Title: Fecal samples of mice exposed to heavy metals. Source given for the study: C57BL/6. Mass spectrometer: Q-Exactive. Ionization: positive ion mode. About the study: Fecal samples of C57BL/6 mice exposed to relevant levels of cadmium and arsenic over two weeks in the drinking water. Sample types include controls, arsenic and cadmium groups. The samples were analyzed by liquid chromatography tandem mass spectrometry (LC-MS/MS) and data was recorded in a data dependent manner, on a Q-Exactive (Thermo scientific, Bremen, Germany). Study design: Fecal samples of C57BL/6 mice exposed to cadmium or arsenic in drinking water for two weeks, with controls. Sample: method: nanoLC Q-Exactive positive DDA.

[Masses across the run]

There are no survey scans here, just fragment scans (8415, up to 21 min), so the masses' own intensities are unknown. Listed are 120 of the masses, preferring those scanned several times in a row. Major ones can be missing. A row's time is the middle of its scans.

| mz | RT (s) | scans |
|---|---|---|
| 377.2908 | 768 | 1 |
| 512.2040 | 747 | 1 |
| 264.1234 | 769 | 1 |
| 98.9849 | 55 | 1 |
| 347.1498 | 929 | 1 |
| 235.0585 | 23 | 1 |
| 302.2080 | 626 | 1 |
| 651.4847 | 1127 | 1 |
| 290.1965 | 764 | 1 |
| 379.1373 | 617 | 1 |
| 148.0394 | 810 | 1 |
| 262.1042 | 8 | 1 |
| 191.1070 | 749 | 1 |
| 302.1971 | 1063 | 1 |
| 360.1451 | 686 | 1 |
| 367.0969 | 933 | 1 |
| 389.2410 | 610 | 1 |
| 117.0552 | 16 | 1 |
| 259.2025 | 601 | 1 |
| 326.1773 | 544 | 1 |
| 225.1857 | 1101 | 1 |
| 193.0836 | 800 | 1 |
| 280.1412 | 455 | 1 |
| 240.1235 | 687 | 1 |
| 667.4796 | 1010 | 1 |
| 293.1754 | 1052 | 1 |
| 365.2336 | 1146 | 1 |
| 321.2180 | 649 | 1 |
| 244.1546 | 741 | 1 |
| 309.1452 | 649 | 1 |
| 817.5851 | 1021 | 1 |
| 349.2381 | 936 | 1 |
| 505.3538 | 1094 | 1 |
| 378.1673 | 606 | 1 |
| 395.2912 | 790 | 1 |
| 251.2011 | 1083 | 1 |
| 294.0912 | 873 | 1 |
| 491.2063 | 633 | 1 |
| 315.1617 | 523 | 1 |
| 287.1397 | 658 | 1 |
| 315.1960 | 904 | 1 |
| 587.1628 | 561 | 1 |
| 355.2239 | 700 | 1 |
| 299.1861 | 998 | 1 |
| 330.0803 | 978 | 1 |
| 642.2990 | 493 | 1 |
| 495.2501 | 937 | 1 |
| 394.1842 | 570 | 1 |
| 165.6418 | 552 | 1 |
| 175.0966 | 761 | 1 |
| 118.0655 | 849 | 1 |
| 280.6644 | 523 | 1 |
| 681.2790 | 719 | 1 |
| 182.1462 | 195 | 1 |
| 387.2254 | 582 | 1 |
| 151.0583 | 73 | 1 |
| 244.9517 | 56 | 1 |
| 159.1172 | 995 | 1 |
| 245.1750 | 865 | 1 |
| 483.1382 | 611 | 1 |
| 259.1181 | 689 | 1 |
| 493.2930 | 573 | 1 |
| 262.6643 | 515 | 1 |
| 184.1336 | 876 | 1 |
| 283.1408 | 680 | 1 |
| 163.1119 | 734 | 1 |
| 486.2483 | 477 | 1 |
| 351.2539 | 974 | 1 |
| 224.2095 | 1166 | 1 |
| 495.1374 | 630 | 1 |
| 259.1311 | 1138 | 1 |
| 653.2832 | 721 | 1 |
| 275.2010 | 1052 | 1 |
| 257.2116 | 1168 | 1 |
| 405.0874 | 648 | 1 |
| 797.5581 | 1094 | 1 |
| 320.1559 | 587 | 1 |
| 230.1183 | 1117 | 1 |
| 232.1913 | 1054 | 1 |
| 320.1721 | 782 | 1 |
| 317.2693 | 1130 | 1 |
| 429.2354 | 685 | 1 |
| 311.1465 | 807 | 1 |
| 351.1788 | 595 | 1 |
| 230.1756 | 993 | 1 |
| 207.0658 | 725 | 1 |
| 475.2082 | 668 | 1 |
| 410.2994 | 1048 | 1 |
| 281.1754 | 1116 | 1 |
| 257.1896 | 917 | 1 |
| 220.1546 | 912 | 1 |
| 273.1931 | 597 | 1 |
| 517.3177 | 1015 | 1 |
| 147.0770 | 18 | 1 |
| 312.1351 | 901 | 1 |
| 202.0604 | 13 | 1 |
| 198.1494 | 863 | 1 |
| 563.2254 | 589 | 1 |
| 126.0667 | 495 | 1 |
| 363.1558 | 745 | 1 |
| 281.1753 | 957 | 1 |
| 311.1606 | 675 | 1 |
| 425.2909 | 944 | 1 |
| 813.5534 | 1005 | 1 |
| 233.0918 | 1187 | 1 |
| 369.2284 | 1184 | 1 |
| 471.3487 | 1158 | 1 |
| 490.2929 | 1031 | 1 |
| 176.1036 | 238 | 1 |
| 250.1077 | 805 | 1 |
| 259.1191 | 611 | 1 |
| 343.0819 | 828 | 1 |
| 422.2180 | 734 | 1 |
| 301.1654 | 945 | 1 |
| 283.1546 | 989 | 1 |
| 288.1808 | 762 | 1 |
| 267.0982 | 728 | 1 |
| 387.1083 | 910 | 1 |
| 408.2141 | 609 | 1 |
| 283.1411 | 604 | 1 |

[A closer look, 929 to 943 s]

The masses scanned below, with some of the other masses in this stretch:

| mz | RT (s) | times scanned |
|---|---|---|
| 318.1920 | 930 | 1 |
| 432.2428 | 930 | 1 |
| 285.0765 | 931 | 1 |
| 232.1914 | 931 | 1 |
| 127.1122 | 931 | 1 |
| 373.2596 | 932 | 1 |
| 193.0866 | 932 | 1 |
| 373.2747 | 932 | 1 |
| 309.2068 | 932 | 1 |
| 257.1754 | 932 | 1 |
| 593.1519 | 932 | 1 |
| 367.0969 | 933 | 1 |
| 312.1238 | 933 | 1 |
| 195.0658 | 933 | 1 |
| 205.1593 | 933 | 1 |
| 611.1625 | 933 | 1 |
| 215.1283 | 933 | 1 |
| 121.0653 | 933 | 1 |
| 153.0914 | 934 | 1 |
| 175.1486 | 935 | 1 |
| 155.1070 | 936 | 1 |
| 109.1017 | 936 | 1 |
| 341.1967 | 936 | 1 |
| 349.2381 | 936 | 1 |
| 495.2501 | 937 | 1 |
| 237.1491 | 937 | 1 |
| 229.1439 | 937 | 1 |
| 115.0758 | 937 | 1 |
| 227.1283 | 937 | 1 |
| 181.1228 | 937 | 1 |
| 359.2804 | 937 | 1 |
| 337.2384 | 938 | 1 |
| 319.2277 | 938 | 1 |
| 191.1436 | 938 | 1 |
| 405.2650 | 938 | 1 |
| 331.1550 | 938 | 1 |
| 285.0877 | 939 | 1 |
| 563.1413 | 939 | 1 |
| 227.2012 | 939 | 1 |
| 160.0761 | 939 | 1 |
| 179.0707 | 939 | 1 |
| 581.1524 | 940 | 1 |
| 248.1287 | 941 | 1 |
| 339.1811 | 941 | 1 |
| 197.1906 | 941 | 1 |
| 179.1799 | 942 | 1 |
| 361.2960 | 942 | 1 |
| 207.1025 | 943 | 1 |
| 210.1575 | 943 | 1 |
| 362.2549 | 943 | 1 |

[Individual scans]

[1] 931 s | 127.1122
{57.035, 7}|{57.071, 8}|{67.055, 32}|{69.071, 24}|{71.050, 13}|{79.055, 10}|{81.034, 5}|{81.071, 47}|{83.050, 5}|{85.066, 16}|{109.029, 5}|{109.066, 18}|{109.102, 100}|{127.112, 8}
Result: Ion C8H15O+, likely [M+H]+ of C8H14O; structure open. (p = 0.87).
Peak assignments:
127.112 precursor
109.102 C8H13+
85.066 C5H9O+
83.050 C5H7O+
81.071 C6H9+
79.055 C6H7+
71.050 C4H7O+
69.071 C5H9+
67.055 C5H7+
57.071 C4H9+
57.035 C3H5O+

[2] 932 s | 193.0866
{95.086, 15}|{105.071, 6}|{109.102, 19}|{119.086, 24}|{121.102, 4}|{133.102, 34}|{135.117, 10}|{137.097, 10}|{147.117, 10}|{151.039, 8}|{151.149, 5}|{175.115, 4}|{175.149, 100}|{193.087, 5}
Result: Composition C11H13O3+; not identified further.

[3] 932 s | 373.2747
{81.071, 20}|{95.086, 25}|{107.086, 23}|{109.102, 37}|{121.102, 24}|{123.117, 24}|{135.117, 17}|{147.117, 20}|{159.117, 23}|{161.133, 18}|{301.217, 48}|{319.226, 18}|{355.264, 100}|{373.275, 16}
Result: Composition C24H37O3+; not identified further. (p = 0.99).
Peak assignments:
373.275 precursor
355.264 C24H35O2+
301.217 C20H29O2+
161.133 C12H17+
159.117 C12H15+
147.117 C11H15+
135.117 C10H15+
123.117 C9H15+
121.102 C9H13+
109.102 C8H13+
107.086 C8H11+
95.086 C7H11+
81.071 C6H9+

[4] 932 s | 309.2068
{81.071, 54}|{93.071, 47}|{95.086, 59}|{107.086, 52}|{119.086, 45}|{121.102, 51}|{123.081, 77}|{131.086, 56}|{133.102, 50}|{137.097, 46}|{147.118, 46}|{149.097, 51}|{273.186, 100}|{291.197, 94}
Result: Composition C18H29O4+; not identified further. (p = 1.00).
Peak assignments:
291.197 C18H27O3+
273.186 C18H25O2+
149.097 C10H13O+
147.118 C11H15+
137.097 C9H13O+
133.102 C10H13+
131.086 C10H11+
123.081 C8H11O+
121.102 C9H13+
119.086 C9H11+
107.086 C8H11+
95.086 C7H11+
93.071 C7H9+
81.071 C6H9+

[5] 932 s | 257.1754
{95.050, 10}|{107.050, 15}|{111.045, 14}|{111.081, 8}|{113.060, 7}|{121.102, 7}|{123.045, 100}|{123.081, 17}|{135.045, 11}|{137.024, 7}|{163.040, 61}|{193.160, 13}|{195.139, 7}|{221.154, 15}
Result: Ion C14H25O4+, likely [M+H]+ of C14H24O4; structure open. (p = 0.92).
Peak assignments:
221.154 C14H21O2+
195.139 C12H19O2+
193.160 C13H21O+
135.045 C8H7O2+
123.081 C8H11O+
123.045 C7H7O2+
121.102 C9H13+
113.060 C6H9O2+
111.081 C7H11O+
111.045 C6H7O2+
107.050 C7H7O+
95.050 C6H7O+

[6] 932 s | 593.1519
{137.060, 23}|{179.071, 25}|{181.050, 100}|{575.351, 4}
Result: Tentative composition C27H29O15+. (p = 0.53).
Peak assignments:
181.050 C9H9O4+
179.071 C10H11O3+
137.060 C8H9O2+

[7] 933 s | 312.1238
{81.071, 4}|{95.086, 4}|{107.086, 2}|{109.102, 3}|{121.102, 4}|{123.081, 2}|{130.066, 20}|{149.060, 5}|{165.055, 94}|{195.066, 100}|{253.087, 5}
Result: Ion C18H18NO4+, likely [M+H]+ of C18H17NO4; structure open. (p = 0.90).
Peak assignments:
253.087 C16H13O3+
195.066 C10H11O4+
165.055 C9H9O3+
149.060 C9H9O2+
130.066 C9H8N+
121.102 C9H13+
95.086 C7H11+

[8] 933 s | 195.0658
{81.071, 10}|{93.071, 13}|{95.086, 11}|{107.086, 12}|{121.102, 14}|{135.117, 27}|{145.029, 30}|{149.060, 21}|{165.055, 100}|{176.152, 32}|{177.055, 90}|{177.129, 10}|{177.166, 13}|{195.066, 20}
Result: Ion C10H11O4+, likely [M+H]+ of C10H10O4; structure open. (p = 0.83).
Peak assignments:
195.066 precursor
177.055 C10H9O3+
165.055 C9H9O3+
149.060 C9H9O2+
145.029 C9H5O2+
107.086 C8H11+
95.086 C7H11+
93.071 C7H9+
81.071 C6H9+

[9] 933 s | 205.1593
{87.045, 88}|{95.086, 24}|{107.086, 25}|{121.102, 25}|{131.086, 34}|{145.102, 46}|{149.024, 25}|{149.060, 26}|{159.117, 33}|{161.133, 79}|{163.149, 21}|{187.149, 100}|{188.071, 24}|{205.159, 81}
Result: Composition C14H21O+; not identified further. (p = 1.00).
Peak assignments:
205.159 precursor
187.149 C14H19+
163.149 C12H19+
161.133 C12H17+
159.117 C12H15+
145.102 C11H13+
131.086 C10H11+
121.102 C9H13+
107.086 C8H11+
95.086 C7H11+

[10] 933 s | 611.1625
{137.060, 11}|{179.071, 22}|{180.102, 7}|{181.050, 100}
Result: Composition C27H31O16+; not identified further. (p = 0.95). Class: Tannins.
Peak assignments:
181.050 C9H9O4+
179.071 C10H11O3+
137.060 C8H9O2+

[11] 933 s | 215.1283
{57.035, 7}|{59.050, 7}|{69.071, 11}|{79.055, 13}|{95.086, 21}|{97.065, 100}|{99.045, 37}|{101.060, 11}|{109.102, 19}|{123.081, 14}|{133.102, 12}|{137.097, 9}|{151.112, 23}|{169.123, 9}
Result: Ion C11H19O4+, likely [M+H]+ of C11H18O4; structure open. (p = 0.93).
Peak assignments:
169.123 C10H17O2+
151.112 C10H15O+
137.097 C9H13O+
133.102 C10H13+
123.081 C8H11O+
109.102 C8H13+
101.060 C5H9O2+
99.045 C5H7O2+
97.065 C6H9O+
95.086 C7H11+
79.055 C6H7+
69.071 C5H9+
59.050 C3H7O+
57.035 C3H5O+

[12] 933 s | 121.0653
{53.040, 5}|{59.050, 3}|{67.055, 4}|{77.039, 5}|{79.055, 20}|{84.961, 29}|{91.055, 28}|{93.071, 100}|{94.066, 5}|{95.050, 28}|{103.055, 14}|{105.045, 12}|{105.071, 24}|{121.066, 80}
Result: Composition C8H9O+; not identified further. (p = 1.00).
Peak assignments:
121.066 precursor
103.055 C8H7+
95.050 C6H7O+
93.071 C7H9+
91.055 C7H7+
79.055 C6H7+
77.039 C6H5+
53.040 C4H5+

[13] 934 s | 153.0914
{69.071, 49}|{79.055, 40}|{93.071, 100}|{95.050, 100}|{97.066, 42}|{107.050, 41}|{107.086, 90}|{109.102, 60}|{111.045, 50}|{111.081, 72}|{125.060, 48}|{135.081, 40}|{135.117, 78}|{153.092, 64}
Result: Composition C9H13O2+; not identified further. (p = 1.00).
Peak assignments:
153.092 precursor
135.081 C9H11O+
125.060 C7H9O2+
111.081 C7H11O+
111.045 C6H7O2+
109.102 C8H13+
107.086 C8H11+
107.050 C7H7O+
97.066 C6H9O+
95.050 C6H7O+
93.071 C7H9+
79.055 C6H7+
69.071 C5H9+

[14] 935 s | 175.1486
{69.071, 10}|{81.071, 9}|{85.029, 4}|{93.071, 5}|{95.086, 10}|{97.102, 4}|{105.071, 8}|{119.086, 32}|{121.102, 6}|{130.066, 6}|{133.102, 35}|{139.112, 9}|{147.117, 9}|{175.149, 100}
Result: Composition C13H19+; not identified further. (p = 1.00).
Peak assignments:
175.149 precursor
147.117 C11H15+
133.102 C10H13+
121.102 C9H13+
119.086 C9H11+
105.071 C8H9+
97.102 C7H13+
95.086 C7H11+
93.071 C7H9+
81.071 C6H9+
69.071 C5H9+

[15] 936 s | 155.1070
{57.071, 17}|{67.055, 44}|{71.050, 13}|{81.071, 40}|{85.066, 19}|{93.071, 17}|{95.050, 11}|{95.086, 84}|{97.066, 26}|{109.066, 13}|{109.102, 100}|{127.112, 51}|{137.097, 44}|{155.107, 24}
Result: Ion C9H15O2+, likely [M+H]+ of C9H14O2; structure open. (p = 0.82).
Peak assignments:
155.107 precursor
137.097 C9H13O+
127.112 C8H15O+
109.102 C8H13+
109.066 C7H9O+
97.066 C6H9O+
95.086 C7H11+
95.050 C6H7O+
93.071 C7H9+
85.066 C5H9O+
81.071 C6H9+
71.050 C4H7O+
67.055 C5H7+
57.071 C4H9+
Ranked candidates for C9H14O2 [M+H]+:
5-pent-1-enyloxolan-2-one, CCCC=CC1CCC(=O)O1, p=0.21
something else, p=0.79

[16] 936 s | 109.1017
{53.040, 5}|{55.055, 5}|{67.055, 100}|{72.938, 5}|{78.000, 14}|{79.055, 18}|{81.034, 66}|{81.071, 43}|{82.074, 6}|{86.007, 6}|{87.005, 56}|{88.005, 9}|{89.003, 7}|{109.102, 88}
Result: Composition C8H13+; not identified further. (p = 1.00).
Peak assignments:
109.102 precursor
81.071 C6H9+
79.055 C6H7+
67.055 C5H7+
55.055 C4H7+
53.040 C4H5+

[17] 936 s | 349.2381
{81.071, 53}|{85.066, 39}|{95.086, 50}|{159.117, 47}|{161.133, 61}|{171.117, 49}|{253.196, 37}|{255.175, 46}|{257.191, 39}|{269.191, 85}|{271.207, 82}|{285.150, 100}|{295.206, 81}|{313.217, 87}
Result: Composition C21H33O4+; not identified further. (p = 1.00).
Peak assignments:
313.217 C21H29O2+
271.207 C19H27O+
269.191 C19H25O+
257.191 C18H25O+
255.175 C18H23O+
253.196 C19H25+
171.117 C13H15+
161.133 C12H17+
159.117 C12H15+
95.086 C7H11+
85.066 C5H9O+
81.071 C6H9+

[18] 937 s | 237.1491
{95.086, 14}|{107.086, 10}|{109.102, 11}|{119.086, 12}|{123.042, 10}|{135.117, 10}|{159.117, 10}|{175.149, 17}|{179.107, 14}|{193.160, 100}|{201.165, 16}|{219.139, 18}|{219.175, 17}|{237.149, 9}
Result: Composition C14H21O3+; not identified further. (p = 0.99).
Peak assignments:
237.149 precursor
219.139 C14H19O2+
193.160 C13H21O+
179.107 C11H15O2+
175.149 C13H19+
159.117 C12H15+
135.117 C10H15+
119.086 C9H11+
109.102 C8H13+
107.086 C8H11+
95.086 C7H11+

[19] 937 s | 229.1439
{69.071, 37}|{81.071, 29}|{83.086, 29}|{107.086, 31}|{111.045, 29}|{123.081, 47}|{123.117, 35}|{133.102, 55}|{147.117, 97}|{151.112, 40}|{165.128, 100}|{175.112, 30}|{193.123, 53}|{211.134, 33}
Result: [M+H]+ of C12H20O4. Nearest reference: FA 12:2;O2; the fit is partial. Compound class: fatty acid.
Peak assignments:
193.123 C12H17O2+
175.112 C12H15O+
165.128 C11H17O+
147.117 C11H15+
133.102 C10H13+
123.117 C9H15+
123.081 C8H11O+
107.086 C8H11+
83.086 C6H11+
81.071 C6H9+
69.071 C5H9+

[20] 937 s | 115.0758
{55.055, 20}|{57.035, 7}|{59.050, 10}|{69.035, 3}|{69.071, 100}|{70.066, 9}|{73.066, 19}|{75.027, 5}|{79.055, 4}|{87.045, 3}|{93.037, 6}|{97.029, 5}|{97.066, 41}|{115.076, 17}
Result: Ion C6H11O2+, likely [M+H]+ of C6H10O2; structure open. (p = 0.99). Class: Lactones.
Peak assignments:
115.076 precursor
97.066 C6H9O+
79.055 C6H7+
73.066 C4H9O+
69.071 C5H9+
59.050 C3H7O+
57.035 C3H5O+
55.055 C4H7+

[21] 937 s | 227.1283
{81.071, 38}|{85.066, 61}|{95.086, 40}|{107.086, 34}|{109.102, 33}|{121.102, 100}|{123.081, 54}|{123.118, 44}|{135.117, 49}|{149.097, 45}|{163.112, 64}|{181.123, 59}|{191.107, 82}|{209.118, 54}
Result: Composition C12H19O4+; not identified further. (p = 1.00).
Peak assignments:
209.118 C12H17O3+
191.107 C12H15O2+
181.123 C11H17O2+
163.112 C11H15O+
149.097 C10H13O+
135.117 C10H15+
123.118 C9H15+
123.081 C8H11O+
121.102 C9H13+
109.102 C8H13+
107.086 C8H11+
95.086 C7H11+
85.066 C5H9O+
81.071 C6H9+

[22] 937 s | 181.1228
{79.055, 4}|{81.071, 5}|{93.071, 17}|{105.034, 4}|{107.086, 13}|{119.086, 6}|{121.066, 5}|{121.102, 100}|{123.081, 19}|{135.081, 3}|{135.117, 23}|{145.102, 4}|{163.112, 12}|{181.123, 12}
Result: Composition C11H17O2+; not identified further. (p = 1.00).
Peak assignments:
181.123 precursor
163.112 C11H15O+
135.117 C10H15+
123.081 C8H11O+
121.102 C9H13+
121.066 C8H9O+
119.086 C9H11+
107.086 C8H11+
93.071 C7H9+
81.071 C6H9+
79.055 C6H7+

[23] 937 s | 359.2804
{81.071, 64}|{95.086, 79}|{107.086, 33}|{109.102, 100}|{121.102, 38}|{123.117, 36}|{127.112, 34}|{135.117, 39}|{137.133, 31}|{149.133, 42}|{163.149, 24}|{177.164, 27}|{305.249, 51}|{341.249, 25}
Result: Ion C20H39O5+, likely [M+H]+ of C20H38O5; structure open. (p = 0.94).
Peak assignments:
305.249 C20H33O2+
177.164 C13H21+
163.149 C12H19+
149.133 C11H17+
137.133 C10H17+
135.117 C10H15+
127.112 C8H15O+
123.117 C9H15+
121.102 C9H13+
109.102 C8H13+
107.086 C8H11+
95.086 C7H11+
81.071 C6H9+

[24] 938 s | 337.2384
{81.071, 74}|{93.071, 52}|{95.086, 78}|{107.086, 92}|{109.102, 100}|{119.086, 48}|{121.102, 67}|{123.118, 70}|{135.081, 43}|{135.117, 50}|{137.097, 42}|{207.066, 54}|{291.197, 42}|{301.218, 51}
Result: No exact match. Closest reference: FA 18:2;O3 ([M+H-2H2O]+ 293.2111), shifted by +44.0262 (+C2H4O). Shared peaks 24, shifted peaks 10. That gives C20H33O4+. Treat the relationship as a lead only.
Peak assignments:
301.218 C20H29O2+
137.097 C9H13O+
135.117 C10H15+
135.081 C9H11O+
123.118 C9H15+
121.102 C9H13+
119.086 C9H11+
109.102 C8H13+
107.086 C8H11+
95.086 C7H11+
93.071 C7H9+
81.071 C6H9+

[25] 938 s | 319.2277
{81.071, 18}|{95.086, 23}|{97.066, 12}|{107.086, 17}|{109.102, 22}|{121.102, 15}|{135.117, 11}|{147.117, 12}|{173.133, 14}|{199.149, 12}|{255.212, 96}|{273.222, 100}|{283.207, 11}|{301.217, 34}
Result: Composition C20H31O3+; not identified further. (p = 1.00).
Peak assignments:
301.217 C20H29O2+
283.207 C20H27O+
273.222 C19H29O+
255.212 C19H27+
199.149 C15H19+
173.133 C13H17+
147.117 C11H15+
135.117 C10H15+
121.102 C9H13+
109.102 C8H13+
107.086 C8H11+
97.066 C6H9O+
95.086 C7H11+
81.071 C6H9+

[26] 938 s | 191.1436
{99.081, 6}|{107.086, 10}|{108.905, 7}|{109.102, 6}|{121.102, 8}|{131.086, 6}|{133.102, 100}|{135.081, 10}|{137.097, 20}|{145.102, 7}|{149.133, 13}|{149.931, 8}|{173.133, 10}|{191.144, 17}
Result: Composition C13H19O+; not identified further. (p = 1.00).
Peak assignments:
191.144 precursor
173.133 C13H17+
149.133 C11H17+
145.102 C11H13+
137.097 C9H13O+
135.081 C9H11O+
133.102 C10H13+
131.086 C10H11+
121.102 C9H13+
109.102 C8H13+
107.086 C8H11+
99.081 C6H11O+
Ranked candidates:
CC1=CC(=O)CC(C)(C)C1C=CC(C)O as [M+H-H2O]+, p=0.08
4-(2,6,6-Trimethylcyclohexa-1,3-dienyl)but-3-en-2-one, CC(=O)C=CC1=C(C)C=CCC1(C)C as [M+H]+, p=0.05
CC(=O)C=CC1C(C)=CCC(O)C1(C)C as [M+H-H2O]+, p=0.04
Megastigmatrienone, C=CC=CC1C(C)=CC(=O)CC1(C)C as [M+H]+, p=0.03
something else, p=0.80

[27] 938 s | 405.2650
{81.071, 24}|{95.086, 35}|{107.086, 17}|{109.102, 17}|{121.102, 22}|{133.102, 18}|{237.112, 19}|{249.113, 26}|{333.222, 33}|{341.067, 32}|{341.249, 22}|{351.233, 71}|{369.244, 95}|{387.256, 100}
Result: Composition C24H37O5+; not identified further. (p = 1.00). Class: Steroids and steroid derivatives.
Peak assignments:
387.256 C24H35O4+
369.244 C24H33O3+
351.233 C24H31O2+
341.249 C23H33O2+
333.222 C24H29O+
249.113 C14H17O4+
133.102 C10H13+
121.102 C9H13+
109.102 C8H13+
107.086 C8H11+
95.086 C7H11+
81.071 C6H9+

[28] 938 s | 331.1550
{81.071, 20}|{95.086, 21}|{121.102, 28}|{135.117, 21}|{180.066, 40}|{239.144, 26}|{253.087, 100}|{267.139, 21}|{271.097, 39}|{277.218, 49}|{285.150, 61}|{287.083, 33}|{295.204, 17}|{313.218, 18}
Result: Ion C19H23O5+, likely [M+H]+ of C19H22O5; structure open. (p = 0.92).
Peak assignments:
285.150 C18H21O3+
271.097 C16H15O4+
267.139 C18H19O2+
253.087 C16H13O3+
239.144 C17H19O+
135.117 C10H15+
121.102 C9H13+
95.086 C7H11+
81.071 C6H9+

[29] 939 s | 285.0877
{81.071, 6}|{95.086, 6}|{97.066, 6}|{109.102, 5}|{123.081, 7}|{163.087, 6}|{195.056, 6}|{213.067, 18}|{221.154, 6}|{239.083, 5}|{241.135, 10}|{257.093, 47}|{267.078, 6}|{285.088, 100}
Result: Ion C15H13N2O4+, likely [M+H]+ of C15H12N2O4; structure open. (p = 0.86). Class: Harmala alkaloids.
Peak assignments:
285.088 precursor
267.078 C15H11N2O3+
257.093 C14H13N2O3+
239.083 C14H11N2O2+
213.067 C12H9N2O2+
195.056 C12H7N2O+

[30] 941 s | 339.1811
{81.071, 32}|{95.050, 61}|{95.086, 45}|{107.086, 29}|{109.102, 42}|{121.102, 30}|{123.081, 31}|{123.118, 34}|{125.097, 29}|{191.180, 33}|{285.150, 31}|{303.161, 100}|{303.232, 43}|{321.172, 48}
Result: Composition C18H27O6+; not identified further. (p = 1.00).
Peak assignments:
321.172 C18H25O5+
303.161 C18H23O4+
285.150 C18H21O3+
191.180 C14H23+
125.097 C8H13O+
123.118 C9H15+
123.081 C8H11O+
121.102 C9H13+
109.102 C8H13+
107.086 C8H11+
95.086 C7H11+
95.050 C6H7O+
81.071 C6H9+

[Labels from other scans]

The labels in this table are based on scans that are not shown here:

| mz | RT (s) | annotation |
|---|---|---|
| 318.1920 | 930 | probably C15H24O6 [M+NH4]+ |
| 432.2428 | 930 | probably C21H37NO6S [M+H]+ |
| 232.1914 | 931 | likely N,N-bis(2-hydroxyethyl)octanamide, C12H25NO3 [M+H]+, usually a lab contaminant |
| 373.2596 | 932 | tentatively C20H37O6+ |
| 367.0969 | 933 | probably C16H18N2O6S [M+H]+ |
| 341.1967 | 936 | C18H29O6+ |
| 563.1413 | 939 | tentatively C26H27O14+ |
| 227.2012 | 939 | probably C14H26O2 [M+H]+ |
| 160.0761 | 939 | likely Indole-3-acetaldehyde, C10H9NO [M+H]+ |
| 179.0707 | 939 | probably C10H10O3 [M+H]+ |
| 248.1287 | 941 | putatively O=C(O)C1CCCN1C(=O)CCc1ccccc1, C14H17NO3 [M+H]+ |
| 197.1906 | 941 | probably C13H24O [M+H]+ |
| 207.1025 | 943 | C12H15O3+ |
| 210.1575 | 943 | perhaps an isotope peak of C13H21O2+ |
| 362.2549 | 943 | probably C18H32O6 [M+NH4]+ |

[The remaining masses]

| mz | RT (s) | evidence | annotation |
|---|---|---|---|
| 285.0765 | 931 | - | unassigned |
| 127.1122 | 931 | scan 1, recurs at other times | probably C8H14O [M+H]+ (perhaps background, or a peak's tail) |
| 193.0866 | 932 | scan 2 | probably C11H13O3+ |
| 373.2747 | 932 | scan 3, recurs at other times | C24H37O3+ (perhaps background, or a peak's tail) |
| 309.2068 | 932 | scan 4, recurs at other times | C18H29O4+ (perhaps background, or a peak's tail) |
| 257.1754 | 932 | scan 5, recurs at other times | probably C14H24O4 [M+H]+ (perhaps background, or a peak's tail) |
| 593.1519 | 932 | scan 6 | tentatively C27H29O15+ |
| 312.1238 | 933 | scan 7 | probably C18H17NO4 [M+H]+ |
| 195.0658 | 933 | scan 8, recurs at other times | probably C10H10O4 [M+H]+ (perhaps background, or a peak's tail) |
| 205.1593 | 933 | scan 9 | C14H21O+ |
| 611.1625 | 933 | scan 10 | C27H31O16+ |
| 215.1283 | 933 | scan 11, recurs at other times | probably C11H18O4 [M+H]+ (perhaps background, or a peak's tail) |
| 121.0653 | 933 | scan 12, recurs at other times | C8H9O+ (perhaps background, or a peak's tail) |
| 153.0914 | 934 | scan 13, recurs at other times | C9H13O2+ (perhaps background, or a peak's tail) |
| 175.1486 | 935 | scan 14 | C13H19+ |
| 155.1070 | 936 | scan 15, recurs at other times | probably C9H14O2 [M+H]+ (perhaps background, or a peak's tail) |
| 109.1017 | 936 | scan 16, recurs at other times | C8H13+ (perhaps background, or a peak's tail) |
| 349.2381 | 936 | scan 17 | C21H33O4+ |
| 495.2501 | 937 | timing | probably [2M+H]+ of the molecule that gives 248.1287 (putatively O=C(O)C1CCCN1C(=O)CCc1ccccc1) |
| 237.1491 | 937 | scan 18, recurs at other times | C14H21O3+ (perhaps background, or a peak's tail) |
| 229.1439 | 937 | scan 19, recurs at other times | tentatively FA 12:2;O2 or an isomer, C12H20O4 [M+H]+ (perhaps background, or a peak's tail) |
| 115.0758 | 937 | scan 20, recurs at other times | probably C6H10O2 [M+H]+ (perhaps background, or a peak's tail) |
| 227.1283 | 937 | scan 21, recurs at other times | C12H19O4+ (perhaps background, or a peak's tail) |
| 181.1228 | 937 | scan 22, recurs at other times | C11H17O2+ (perhaps background, or a peak's tail) |
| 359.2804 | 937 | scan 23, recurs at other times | probably C20H38O5 [M+H]+ (perhaps background, or a peak's tail) |
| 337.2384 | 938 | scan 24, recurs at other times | C20H33O4+ (perhaps background, or a peak's tail) |
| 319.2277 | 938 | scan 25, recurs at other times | C20H31O3+ (perhaps background, or a peak's tail) |
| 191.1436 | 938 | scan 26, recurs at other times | C13H19O+ (perhaps background, or a peak's tail) |
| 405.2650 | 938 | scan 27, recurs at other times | C24H37O5+ (perhaps background, or a peak's tail) |
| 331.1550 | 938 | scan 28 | probably C19H22O5 [M+H]+ |
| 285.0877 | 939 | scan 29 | probably C15H12N2O4 [M+H]+ |
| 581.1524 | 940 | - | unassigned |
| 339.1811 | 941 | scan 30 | C18H27O6+ |
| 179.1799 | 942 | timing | probably [M+H-H2O]+ of the molecule that gives 197.1906 (C13H24O) |
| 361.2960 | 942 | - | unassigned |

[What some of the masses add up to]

- At 941 s, 2 masses probably come from one molecule, putatively O=C(O)C1CCCN1C(=O)CCc1ccccc1 (C14H17NO3): 248.1287 [M+H]+ and 495.2501 [2M+H]+.
- At 941 s, 2 masses probably come from one molecule, C13H24O: 197.1906 [M+H]+ and 179.1799 [M+H-H2O]+.